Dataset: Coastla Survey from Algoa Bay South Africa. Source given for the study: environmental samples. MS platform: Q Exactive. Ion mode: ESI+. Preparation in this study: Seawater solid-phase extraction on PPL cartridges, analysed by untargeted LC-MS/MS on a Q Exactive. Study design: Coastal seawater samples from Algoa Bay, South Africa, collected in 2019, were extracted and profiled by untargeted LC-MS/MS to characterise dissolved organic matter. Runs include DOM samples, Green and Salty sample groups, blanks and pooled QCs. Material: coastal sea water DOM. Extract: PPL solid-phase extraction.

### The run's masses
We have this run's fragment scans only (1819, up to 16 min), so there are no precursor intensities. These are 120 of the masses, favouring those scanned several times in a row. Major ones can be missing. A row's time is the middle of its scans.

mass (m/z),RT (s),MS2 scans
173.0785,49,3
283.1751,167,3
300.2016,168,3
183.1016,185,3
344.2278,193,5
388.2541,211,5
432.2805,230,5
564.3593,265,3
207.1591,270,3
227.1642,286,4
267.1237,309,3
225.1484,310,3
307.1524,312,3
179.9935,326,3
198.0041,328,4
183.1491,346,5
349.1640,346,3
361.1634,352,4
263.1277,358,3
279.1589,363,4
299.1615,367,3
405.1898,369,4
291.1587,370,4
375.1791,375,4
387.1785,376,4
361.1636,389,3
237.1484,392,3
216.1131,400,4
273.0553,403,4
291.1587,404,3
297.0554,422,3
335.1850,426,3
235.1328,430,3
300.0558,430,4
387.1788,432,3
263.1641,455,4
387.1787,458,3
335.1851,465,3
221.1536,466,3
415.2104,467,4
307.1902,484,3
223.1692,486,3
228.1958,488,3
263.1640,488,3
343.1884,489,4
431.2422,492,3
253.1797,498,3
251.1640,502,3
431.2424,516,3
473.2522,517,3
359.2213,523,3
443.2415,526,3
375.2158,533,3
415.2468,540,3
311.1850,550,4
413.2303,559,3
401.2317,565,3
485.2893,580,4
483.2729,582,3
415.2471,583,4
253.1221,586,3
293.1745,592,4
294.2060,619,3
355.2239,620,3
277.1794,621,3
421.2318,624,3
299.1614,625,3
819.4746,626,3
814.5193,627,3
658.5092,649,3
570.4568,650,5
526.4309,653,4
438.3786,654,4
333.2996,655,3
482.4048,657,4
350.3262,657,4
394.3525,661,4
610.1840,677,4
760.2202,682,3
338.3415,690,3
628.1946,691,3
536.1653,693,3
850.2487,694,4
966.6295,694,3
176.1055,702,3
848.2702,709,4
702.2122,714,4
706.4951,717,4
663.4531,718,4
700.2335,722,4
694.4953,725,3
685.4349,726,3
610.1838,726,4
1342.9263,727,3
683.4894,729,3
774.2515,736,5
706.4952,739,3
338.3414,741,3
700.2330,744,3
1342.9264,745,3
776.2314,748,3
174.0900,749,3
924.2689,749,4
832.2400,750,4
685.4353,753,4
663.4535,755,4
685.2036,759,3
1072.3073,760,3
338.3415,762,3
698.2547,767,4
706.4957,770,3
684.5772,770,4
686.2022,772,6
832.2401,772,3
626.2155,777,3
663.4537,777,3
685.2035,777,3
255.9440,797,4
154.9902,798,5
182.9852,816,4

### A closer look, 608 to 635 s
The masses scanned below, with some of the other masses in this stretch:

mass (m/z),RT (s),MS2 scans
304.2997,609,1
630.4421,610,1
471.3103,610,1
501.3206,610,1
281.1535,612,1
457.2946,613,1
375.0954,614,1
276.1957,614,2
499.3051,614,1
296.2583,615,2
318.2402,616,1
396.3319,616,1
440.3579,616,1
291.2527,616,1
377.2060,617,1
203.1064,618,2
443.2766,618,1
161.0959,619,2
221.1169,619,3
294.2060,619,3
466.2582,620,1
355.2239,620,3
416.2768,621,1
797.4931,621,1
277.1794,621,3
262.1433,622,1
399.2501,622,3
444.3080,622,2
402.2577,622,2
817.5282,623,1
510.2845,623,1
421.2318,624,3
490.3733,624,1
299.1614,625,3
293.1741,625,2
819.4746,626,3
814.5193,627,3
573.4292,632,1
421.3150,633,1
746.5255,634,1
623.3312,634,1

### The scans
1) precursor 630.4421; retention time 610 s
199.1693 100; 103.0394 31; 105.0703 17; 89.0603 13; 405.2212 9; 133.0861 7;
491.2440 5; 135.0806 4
[M+NH4]+ of C30H60O12; a weak lead is CCCCCCCCCC(=O)OCCOCCOCCOCCOCCOCCOCCOCCOCCOCCO or something close to it. Estimated probability 0.51.
Peak formulas, by exact mass:
199.1693: C12H23O2+
105.0703: C8H9+
103.0394: C4H7O3+
89.0603: C4H9O2+
Structure candidates for C30H60O12 [M+NH4]+, most likely first:
CCCCCCCCCC(=O)OCCOCCOCCOCCOCCOCCOCCOCCOCCOCCO: 0.42
other: 0.58

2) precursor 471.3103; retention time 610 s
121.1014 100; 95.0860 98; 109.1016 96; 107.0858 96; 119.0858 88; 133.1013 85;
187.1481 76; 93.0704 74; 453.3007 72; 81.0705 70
Tentative composition C29H43O5+. The call may need more than this one scan. Estimated probability 0.75.
Peak formulas, by exact mass:
453.3007: C29H41O4+ (H2O lost)
187.1481: C14H19+
119.0858: C9H11+
109.1016: C8H13+
107.0858: C8H11+
95.0860: C7H11+
93.0704: C7H9+
81.0705: C6H9+

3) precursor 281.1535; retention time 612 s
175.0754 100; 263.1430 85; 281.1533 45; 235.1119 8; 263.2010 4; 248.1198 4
Likely formula C19H20O2 ([M+H]+, ion C19H21O2+). Estimated probability 0.84.
Peak formulas, by exact mass:
281.1533: C19H21O2+ (precursor)
263.1430: C19H19O+ (H2O lost)
235.1119: C17H15O+ (C2H6O lost)
175.0754: C11H11O2+

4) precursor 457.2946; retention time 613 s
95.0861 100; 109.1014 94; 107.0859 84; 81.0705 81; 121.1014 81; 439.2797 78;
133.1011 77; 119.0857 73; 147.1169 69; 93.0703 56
Ion formula C28H41O5+; adduct and structure open. Estimated probability 1.00.
Peak formulas, by exact mass:
147.1169: C11H15+
119.0857: C9H11+
109.1014: C8H13+
107.0859: C8H11+
95.0861: C7H11+
93.0703: C7H9+
81.0705: C6H9+
Structure candidates, most likely first:
Ambruticin, CCC1OC(C(C)=CC(C)C=CC2C(C)C2C=CC2OC(CC(=O)O)CC(O)C2O)CC=C1C as [M+H-H2O]+: 0.12
CC(=O)OC1CC2C(C)(CCC3C(C)(C)CCCC32C=O)C2CC=C(C(C)=O)C(C=O)C12C as [M+H]+: 0.03
Isobongkrekic acid, COC(CC=CC=CCCC=CCC(C)C=CC(=CC(=O)O)CC(=O)O)C(C)=CC=C(C)C as [M+H]+: 0.03
other: 0.82

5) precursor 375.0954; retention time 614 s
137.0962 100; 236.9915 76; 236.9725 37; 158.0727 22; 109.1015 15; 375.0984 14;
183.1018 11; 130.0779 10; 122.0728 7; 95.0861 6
Small ions: 137.0962 C9H13O+, 109.1015 C8H13+, 95.0861 C7H11+. Formula: undetermined. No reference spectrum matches.

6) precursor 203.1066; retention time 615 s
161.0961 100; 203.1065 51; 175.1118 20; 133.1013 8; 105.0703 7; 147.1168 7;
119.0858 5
Ion formula C13H15O2+; adduct and structure open. Estimated probability 1.00.
Peak formulas, by exact mass:
203.1065: C13H15O2+ (precursor)
175.1118: C12H15O+ (CO lost)
161.0961: C11H13O+ (C2H2O lost)
147.1168: C11H15+ (C2O2 lost)
119.0858: C9H11+ (C4H4O2 lost)
105.0703: C8H9+ (C5H6O2 lost)

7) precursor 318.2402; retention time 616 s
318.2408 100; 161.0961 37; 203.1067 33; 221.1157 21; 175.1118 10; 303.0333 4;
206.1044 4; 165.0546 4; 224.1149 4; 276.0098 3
Tentative composition C18H33NNaO2+. This ion alone may not settle the call.

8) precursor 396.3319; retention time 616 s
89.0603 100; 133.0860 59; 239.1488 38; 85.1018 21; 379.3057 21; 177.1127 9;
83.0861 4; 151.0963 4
Likely formula C20H42O6 ([M+NH4]+, ion C20H46NO6+). Estimated probability 0.95. Class: Organooxygen compounds.
Peak formulas, by exact mass:
379.3057: C20H43O6+ (NH3 lost)
239.1488: C10H23O6+
177.1127: C8H17O4+
151.0963: C6H15O4+
89.0603: C4H9O2+
85.1018: C6H13+
83.0861: C6H11+
Structure candidates for C20H42O6 [M+NH4]+, most likely first:
2-[2-[2-[2-(2-decoxyethoxy)ethoxy]ethoxy]ethoxy]ethanol, CCCCCCCCCCOCCOCCOCCOCCOCCO: 0.52
CCCCC(C)CCCCOCCOCCOCCOCCOCCO: 0.06
CCCCCCC(C)CCOCCOCCOCCOCCOCCO: 0.05
CC(C)CCCCCCCOCCOCCOCCOCCOCCO: 0.04
CCCCCC(C)CCCOCCOCCOCCOCCOCCO: 0.04
other: 0.29

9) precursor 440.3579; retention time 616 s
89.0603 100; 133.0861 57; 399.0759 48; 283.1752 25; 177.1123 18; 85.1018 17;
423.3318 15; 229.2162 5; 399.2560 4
[M+NH4]+ of C22H46O7; a weak lead is CCCCCCCCCCOCCOCCOCCOCCOCCOCCO or something close to it. Estimated probability 0.51. Class: Organooxygen compounds.
Peak formulas, by exact mass:
423.3318: C22H47O7+ (NH3 lost)
283.1752: C12H27O7+
229.2162: C14H29O2+
177.1123: C8H17O4+
89.0603: C4H9O2+
85.1018: C6H13+

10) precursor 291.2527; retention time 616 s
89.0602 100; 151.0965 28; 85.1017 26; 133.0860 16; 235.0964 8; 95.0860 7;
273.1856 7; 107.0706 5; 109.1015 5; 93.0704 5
Likely formula C16H34O4 ([M+H]+, ion C16H35O4+). Estimated probability 0.94. Class: Organooxygen compounds.
Peak formulas, by exact mass:
151.0965: C6H15O4+
109.1015: C8H13+
107.0706: C4H11O3+
95.0860: C7H11+
93.0704: C7H9+
85.1017: C6H13+

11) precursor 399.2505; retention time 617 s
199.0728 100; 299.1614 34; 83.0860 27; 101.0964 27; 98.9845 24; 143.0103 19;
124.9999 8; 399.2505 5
Ion formula C18H40O7P+; adduct and structure open. Estimated probability 1.00. Class: Organic phosphoric acids and derivatives.
Peak formulas, by exact mass:
399.2505: C18H40O7P+ (precursor)
199.0728: C6H16O5P+
143.0103: C2H8O5P+
124.9999: C2H6O4P+
101.0964: C6H13O+
98.9845: H4O4P+
83.0860: C6H11+

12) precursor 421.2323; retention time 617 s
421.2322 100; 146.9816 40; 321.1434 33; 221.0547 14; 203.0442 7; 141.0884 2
Ion formula C18H39NaO7P+; adduct and structure open. Estimated probability 1.00. Class: Organic phosphoric acids and derivatives.
Peak formulas, by exact mass:
421.2322: C18H39NaO7P+ (precursor)
221.0547: C6H15NaO5P+
203.0442: C6H13NaO4P+
146.9816: C2H5NaO4P+
141.0884: C6H14NaO2+

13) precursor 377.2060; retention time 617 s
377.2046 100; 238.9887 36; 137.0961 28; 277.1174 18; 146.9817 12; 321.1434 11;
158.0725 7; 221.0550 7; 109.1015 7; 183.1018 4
Losses from the precursor: C4H8 to 321.1434. Small ions: 137.0961 C9H13O+, 109.1015 C8H13+. Formula: undetermined. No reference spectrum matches.

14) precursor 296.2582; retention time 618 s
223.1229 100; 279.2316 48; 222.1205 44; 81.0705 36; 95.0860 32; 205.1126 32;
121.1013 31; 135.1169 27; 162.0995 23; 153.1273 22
Tentative composition C18H34NO2+. Estimated probability 0.89.
Peak formulas, by exact mass:
279.2316: C18H31O2+ (NH3 lost)
153.1273: C10H17O+
135.1169: C10H15+
95.0860: C7H11+
81.0705: C6H9+

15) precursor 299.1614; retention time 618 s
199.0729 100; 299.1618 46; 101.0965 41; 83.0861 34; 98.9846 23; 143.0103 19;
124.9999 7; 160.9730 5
C12H27O6P, [M+H]+: Bis(2-butoxyethyl) hydrogen phosphate or an isomer (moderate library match). CCCCOCCOP(=O)(O)OCCOCCCC.
Peak formulas, by exact mass:
299.1618: C12H28O6P+ (precursor)
199.0729: C6H16O5P+
143.0103: C2H8O5P+
101.0965: C6H13O+
98.9846: H4O4P+
83.0861: C6H11+

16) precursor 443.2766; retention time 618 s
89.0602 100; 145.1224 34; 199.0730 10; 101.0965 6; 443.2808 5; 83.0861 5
Likely formula C20H43O8P ([M+H]+, ion C20H44O8P+). Estimated probability 0.97. Class: Organic phosphoric acids and derivatives.
Peak formulas, by exact mass:
443.2808: C20H44O8P+ (precursor)
199.0730: C6H16O5P+
145.1224: C8H17O2+
101.0965: C6H13O+
89.0602: C4H9O2+
83.0861: C6H11+
Structure candidates for C20H43O8P [M+H]+, most likely first:
CCCCOCCOCCOP(=O)(OCCOCCCC)OCCOCCCC (in silico): 0.09
CCCCOCCOCCOP(=O)(OCCCC)OCCOCCOCCCC (in silico): 0.08
other: 0.83

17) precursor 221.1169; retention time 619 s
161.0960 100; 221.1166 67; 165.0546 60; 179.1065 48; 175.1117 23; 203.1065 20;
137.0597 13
Ion formula C13H17O3+; adduct and structure open. Estimated probability 1.00.
Peak formulas, by exact mass:
221.1166: C13H17O3+ (precursor)
203.1065: C13H15O2+ (H2O lost)
179.1065: C11H15O2+ (C2H2O lost)
175.1117: C12H15O+ (CH2O2 lost)
165.0546: C9H9O3+ (C4H8 lost)
161.0960: C11H13O+ (C2H4O2 lost)
137.0597: C8H9O2+ (C5H8O lost)

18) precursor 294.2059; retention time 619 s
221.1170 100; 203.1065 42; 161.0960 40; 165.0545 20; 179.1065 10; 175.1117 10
Ion formula C17H28NO3+; adduct and structure open. Estimated probability 1.00. Class: Benzene and substituted derivatives.
Peak formulas, by exact mass:
221.1170: C13H17O3+ (C4H11N lost)
179.1065: C11H15O2+
175.1117: C12H15O+
165.0545: C9H9O3+
161.0960: C11H13O+

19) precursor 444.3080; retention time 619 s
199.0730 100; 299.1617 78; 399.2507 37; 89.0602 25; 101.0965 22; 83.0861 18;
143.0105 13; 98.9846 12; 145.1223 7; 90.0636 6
Likely formula C20H43O7P ([M+NH4]+, ion C20H47NO7P+). Estimated probability 0.84.
Peak formulas, by exact mass:
399.2507: C18H40O7P+ (C2H7N lost)
299.1617: C12H28O6P+
199.0730: C6H16O5P+
145.1223: C8H17O2+
143.0105: C2H8O5P+
101.0965: C6H13O+
98.9846: H4O4P+
89.0602: C4H9O2+
83.0861: C6H11+
Structure candidates for C20H43O7P [M+NH4]+, most likely first:
CCCCCCOCCOP(=O)(OCCOCCCC)OCCOCCCC (in silico): 0.10
other: 0.90

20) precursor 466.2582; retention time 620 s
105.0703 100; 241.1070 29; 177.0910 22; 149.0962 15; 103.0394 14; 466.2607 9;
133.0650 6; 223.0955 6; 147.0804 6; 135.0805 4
Likely formula C28H32O5 ([M+NH4]+, ion C28H36NO5+). Estimated probability 0.86.
Peak formulas, by exact mass:
466.2607: C28H36NO5+ (precursor)
241.1070: C12H17O5+
177.0910: C11H13O2+
149.0962: C10H13O+
147.0804: C10H11O+
133.0650: C9H9O+
105.0703: C8H9+
103.0394: C4H7O3+

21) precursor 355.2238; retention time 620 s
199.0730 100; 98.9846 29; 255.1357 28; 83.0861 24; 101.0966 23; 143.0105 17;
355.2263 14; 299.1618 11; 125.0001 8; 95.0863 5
Likely formula C16H35O6P ([M+H]+, ion C16H36O6P+). Estimated probability 0.98. Class: Organic phosphoric acids and derivatives.
Peak formulas, by exact mass:
355.2263: C16H36O6P+ (precursor)
299.1618: C12H28O6P+ (C4H8 lost)
255.1357: C10H24O5P+
199.0730: C6H16O5P+
143.0105: C2H8O5P+
125.0001: C2H6O4P+
101.0966: C6H13O+
98.9846: H4O4P+
95.0863: C7H11+
83.0861: C6H11+
Structure candidates for C16H35O6P [M+H]+, most likely first:
CCCCOCCOP(=O)(OCCCC)OCCOCCCC (in silico): 0.22
other: 0.78

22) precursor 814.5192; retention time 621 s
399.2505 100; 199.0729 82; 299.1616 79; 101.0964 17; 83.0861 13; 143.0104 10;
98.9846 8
Tentatively Tri(butoxyethyl)phosphate, CCCCOCCOP(=O)(OCCOCCCC)OCCOCCCC (C18H39O7P, [2M+NH4]+). This ion alone may not settle the call. Estimated probability 0.62.
Peak formulas, by exact mass:
399.2505: C18H40O7P+
299.1616: C12H28O6P+
199.0729: C6H16O5P+
143.0104: C2H8O5P+
101.0964: C6H13O+
98.9846: H4O4P+
83.0861: C6H11+

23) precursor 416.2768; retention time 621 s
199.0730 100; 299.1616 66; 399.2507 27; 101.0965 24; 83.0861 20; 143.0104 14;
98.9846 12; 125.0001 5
[M+NH4]+ of C18H39O7P, probably Tri(butoxyethyl)phosphate, CCCCOCCOP(=O)(OCCOCCCC)OCCOCCCC. Estimated probability 0.80. Class: Organic phosphoric acids and derivatives.
Peak formulas, by exact mass:
399.2507: C18H40O7P+ (NH3 lost)
299.1616: C12H28O6P+ (piece *OP(=O)(OCCOCCCC)OCCOCCCC)
199.0730: C6H16O5P+
143.0104: C2H8O5P+
125.0001: C2H6O4P+
101.0965: C6H13O+ (piece *CCOCCCC)
98.9846: H4O4P+
83.0861: C6H11+
Structure candidates for C18H39O7P [M+NH4]+, most likely first:
Tri(butoxyethyl)phosphate, CCCCOCCOP(=O)(OCCOCCCC)OCCOCCCC: 0.80
tris[2-(2-methylpropoxy)ethyl] phosphate, CC(C)COCCOP(=O)(OCCOCC(C)C)OCCOCC(C)C: 0.08
other: 0.12

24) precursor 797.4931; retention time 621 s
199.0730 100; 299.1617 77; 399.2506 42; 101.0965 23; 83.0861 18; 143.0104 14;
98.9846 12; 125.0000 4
Comes out with scan 23, and together they fit one molecule, C18H39O7P, as [M+NH4]+ there and [2M+H]+ here. That would make the ion C36H79O14P2+.
Peak formulas, by exact mass:
399.2506: C18H40O7P+
299.1617: C12H28O6P+
199.0730: C6H16O5P+
143.0104: C2H8O5P+
125.0000: C2H6O4P+
101.0965: C6H13O+
98.9846: H4O4P+
83.0861: C6H11+

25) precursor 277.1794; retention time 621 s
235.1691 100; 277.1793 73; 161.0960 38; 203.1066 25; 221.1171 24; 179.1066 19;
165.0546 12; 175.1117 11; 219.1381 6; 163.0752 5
Ion formula C17H25O3+; adduct and structure open. Estimated probability 1.00.
Peak formulas, by exact mass:
277.1793: C17H25O3+ (precursor)
235.1691: C15H23O2+ (C2H2O lost)
221.1171: C13H17O3+ (C4H8 lost)
219.1381: C14H19O2+ (C3H6O lost)
203.1066: C13H15O2+ (C4H10O lost)
179.1066: C11H15O2+ (C6H10O lost)
175.1117: C12H15O+
165.0546: C9H9O3+
163.0752: C10H11O2+
161.0960: C11H13O+
Structure candidates for C17H24O3 [M+H]+, most likely first:
CC(=O)OC=C1C=C(C(C)(C)C)C(=O)C(C(C)(C)C)=C1: 0.26
(3,6-ditert-butyl-2-formylphenyl) acetate, CC(=O)Oc1c(C(C)(C)C)ccc(C(C)(C)C)c1C=O: 0.03
other: 0.71

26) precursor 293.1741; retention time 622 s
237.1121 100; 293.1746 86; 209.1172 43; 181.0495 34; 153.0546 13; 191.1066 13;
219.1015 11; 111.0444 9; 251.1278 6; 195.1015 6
Ion formula C17H25O4+; adduct and structure open. Estimated probability 0.99.
Peak formulas, by exact mass:
293.1746: C17H25O4+ (precursor)
251.1278: C14H19O4+ (C3H6 lost)
237.1121: C13H17O4+ (C4H8 lost)
219.1015: C13H15O3+ (C4H10O lost)
209.1172: C12H17O3+ (C5H8O lost)
195.1015: C11H15O3+ (C6H10O lost)
191.1066: C12H15O2+
181.0495: C9H9O4+
153.0546: C8H9O3+
111.0444: C6H7O2+

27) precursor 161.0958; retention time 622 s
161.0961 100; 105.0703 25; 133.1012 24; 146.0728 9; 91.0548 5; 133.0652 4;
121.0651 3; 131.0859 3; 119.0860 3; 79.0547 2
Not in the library, but it fragments like 4-Phenyl-3-buten-2-one (CC(=O)C=Cc1ccccc1) offset by +14.0157 = +CH2. Likely C11H12O, observed as [M+H]+. Reads as one more CH2 (methylated form or homolog). The link is tentative.
Peak formulas, by exact mass:
161.0961: C11H13O+ (precursor)
146.0728: C10H10O+•
131.0859: C10H11+ (CH2O lost)
121.0651: C8H9O+ (C3H4 lost)
119.0860: C9H11+ (C2H2O lost)
105.0703: C8H9+ (C3H4O lost)
91.0548: C7H7+ (C4H6O lost)
79.0547: C6H7+ (C5H6O lost)

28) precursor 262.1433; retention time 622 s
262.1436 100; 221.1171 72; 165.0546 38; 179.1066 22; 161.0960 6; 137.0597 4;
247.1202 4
Ion formula C15H20NO3+; adduct and structure open. Estimated probability 0.99.
Peak formulas, by exact mass:
262.1436: C15H20NO3+ (precursor)
221.1171: C13H17O3+ (C2H3N lost)
179.1066: C11H15O2+ (C4H5NO lost)
165.0546: C9H9O3+ (C6H11N lost)
161.0960: C11H13O+
137.0597: C8H9O2+

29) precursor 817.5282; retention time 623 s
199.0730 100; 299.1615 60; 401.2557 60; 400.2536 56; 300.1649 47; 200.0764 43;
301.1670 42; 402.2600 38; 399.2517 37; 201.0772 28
Formula: undetermined. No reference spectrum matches.

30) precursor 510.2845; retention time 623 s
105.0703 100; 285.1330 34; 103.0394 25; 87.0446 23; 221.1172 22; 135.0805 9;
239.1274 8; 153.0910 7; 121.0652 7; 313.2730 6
Small ions: 121.0652 C8H9O+, 105.0703 C8H9+, 103.0394 C4H7O3+, 87.0446 C4H7O2+. Formula: undetermined. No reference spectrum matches.

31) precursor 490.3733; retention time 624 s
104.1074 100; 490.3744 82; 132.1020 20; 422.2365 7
[M+H]+ of C26H51NO7; probably LDGCC 16:0, CCCCCCCCCCCCCCCC(=O)OCC(O)COC(OCC[N+](C)(C)C)C(=O)[O-] or a near isomer. Estimated probability 0.82.
Peak formulas, by exact mass:
490.3744: C26H52NO7+ (precursor)
132.1020: C6H14NO2+
104.1074: C5H14NO+

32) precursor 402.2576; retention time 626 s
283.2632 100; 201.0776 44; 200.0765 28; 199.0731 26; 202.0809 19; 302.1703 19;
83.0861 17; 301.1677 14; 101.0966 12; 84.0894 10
Small ions: 101.0966 C6H13O+, 83.0861 C6H11+. Formula: undetermined. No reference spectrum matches.

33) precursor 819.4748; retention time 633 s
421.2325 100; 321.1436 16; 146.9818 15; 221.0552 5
Appears at about the same time as scan 22, and the two masses fit one molecule, C18H39O7P, as [2M+NH4]+ there and [2M+Na]+ here. That would make the ion C36H78NaO14P2+.
Peak formulas, by exact mass:
421.2325: C18H39NaO7P+
321.1436: C12H27NaO6P+
221.0552: C6H15NaO5P+

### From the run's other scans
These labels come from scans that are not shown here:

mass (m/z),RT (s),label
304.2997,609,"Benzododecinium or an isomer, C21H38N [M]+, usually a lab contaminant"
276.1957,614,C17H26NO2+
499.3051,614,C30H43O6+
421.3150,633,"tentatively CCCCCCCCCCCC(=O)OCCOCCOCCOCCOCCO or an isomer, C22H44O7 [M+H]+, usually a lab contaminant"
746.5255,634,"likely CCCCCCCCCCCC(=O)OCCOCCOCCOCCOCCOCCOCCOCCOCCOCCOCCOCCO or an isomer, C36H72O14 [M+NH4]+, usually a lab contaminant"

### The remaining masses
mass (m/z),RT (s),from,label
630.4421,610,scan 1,"tentatively CCCCCCCCCC(=O)OCCOCCOCCOCCOCCOCCOCCOCCOCCOCCO or an isomer, C30H60O12 [M+NH4]+, usually a lab contaminant"
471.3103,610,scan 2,tentatively C29H43O5+
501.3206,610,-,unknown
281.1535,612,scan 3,probably C19H20O2 [M+H]+
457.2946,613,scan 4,C28H41O5+
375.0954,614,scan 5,unknown
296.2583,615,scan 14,tentatively C18H34NO2+
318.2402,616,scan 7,tentatively C18H33NNaO2+
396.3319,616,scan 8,probably C20H42O6 [M+NH4]+
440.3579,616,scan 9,"tentatively CCCCCCCCCCOCCOCCOCCOCCOCCOCCO or an isomer, C22H46O7 [M+NH4]+, usually a lab contaminant"
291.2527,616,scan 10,probably C16H34O4 [M+H]+
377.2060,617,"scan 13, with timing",probably [M+Na]+ of the molecule that gives 355.2239 (C16H35O6P)
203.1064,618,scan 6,C13H15O2+
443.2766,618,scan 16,probably C20H43O8P [M+H]+
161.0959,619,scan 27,probably C11H12O [M+H]+
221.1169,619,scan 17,C13H17O3+
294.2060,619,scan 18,C17H28NO3+
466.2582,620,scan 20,probably C28H32O5 [M+NH4]+
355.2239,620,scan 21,probably C16H35O6P [M+H]+
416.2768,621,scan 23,"likely Tri(butoxyethyl)phosphate, C18H39O7P [M+NH4]+, usually a lab contaminant"
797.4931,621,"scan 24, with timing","probably [2M+H]+ of the molecule that gives 416.2768 (likely Tri(butoxyethyl)phosphate), usually a lab contaminant"
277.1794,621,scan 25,C17H25O3+
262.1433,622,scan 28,C15H20NO3+
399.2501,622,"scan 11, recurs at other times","C18H40O7P+ (perhaps background, or a peak's tail)"
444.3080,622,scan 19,probably C20H43O7P [M+NH4]+
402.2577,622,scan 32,unknown
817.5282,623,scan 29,unknown
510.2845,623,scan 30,unknown
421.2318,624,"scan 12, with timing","probably [M+Na]+ of the molecule that gives 416.2768 (likely Tri(butoxyethyl)phosphate), usually a lab contaminant"
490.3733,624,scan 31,"likely LDGCC 16:0 or an isomer, C26H51NO7 [M+H]+"
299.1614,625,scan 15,"tentatively Bis(2-butoxyethyl) hydrogen phosphate or an isomer, C12H27O6P [M+H]+, usually a lab contaminant"
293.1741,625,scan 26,C17H25O4+
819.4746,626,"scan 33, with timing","probably [2M+Na]+ of the molecule that gives 814.5193 (tentatively Tri(butoxyethyl)phosphate), usually a lab contaminant"
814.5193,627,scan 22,"tentatively Tri(butoxyethyl)phosphate, C18H39O7P [2M+NH4]+, usually a lab contaminant"
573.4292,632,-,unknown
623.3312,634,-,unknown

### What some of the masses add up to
- At 620 s, 2 masses probably come from one molecule, C16H35O6P: 355.2239 [M+H]+ and 377.2060 [M+Na]+.
- At 621 s, 3 masses probably come from one molecule, likely Tri(butoxyethyl)phosphate (C18H39O7P), usually a lab contaminant: 416.2768 [M+NH4]+, 421.2318 [M+Na]+ and 797.4931 [2M+H]+.
- At 627 s, 2 masses probably come from one molecule, tentatively Tri(butoxyethyl)phosphate (C18H39O7P), usually a lab contaminant: 814.5193 [2M+NH4]+ and 819.4746 [2M+Na]+.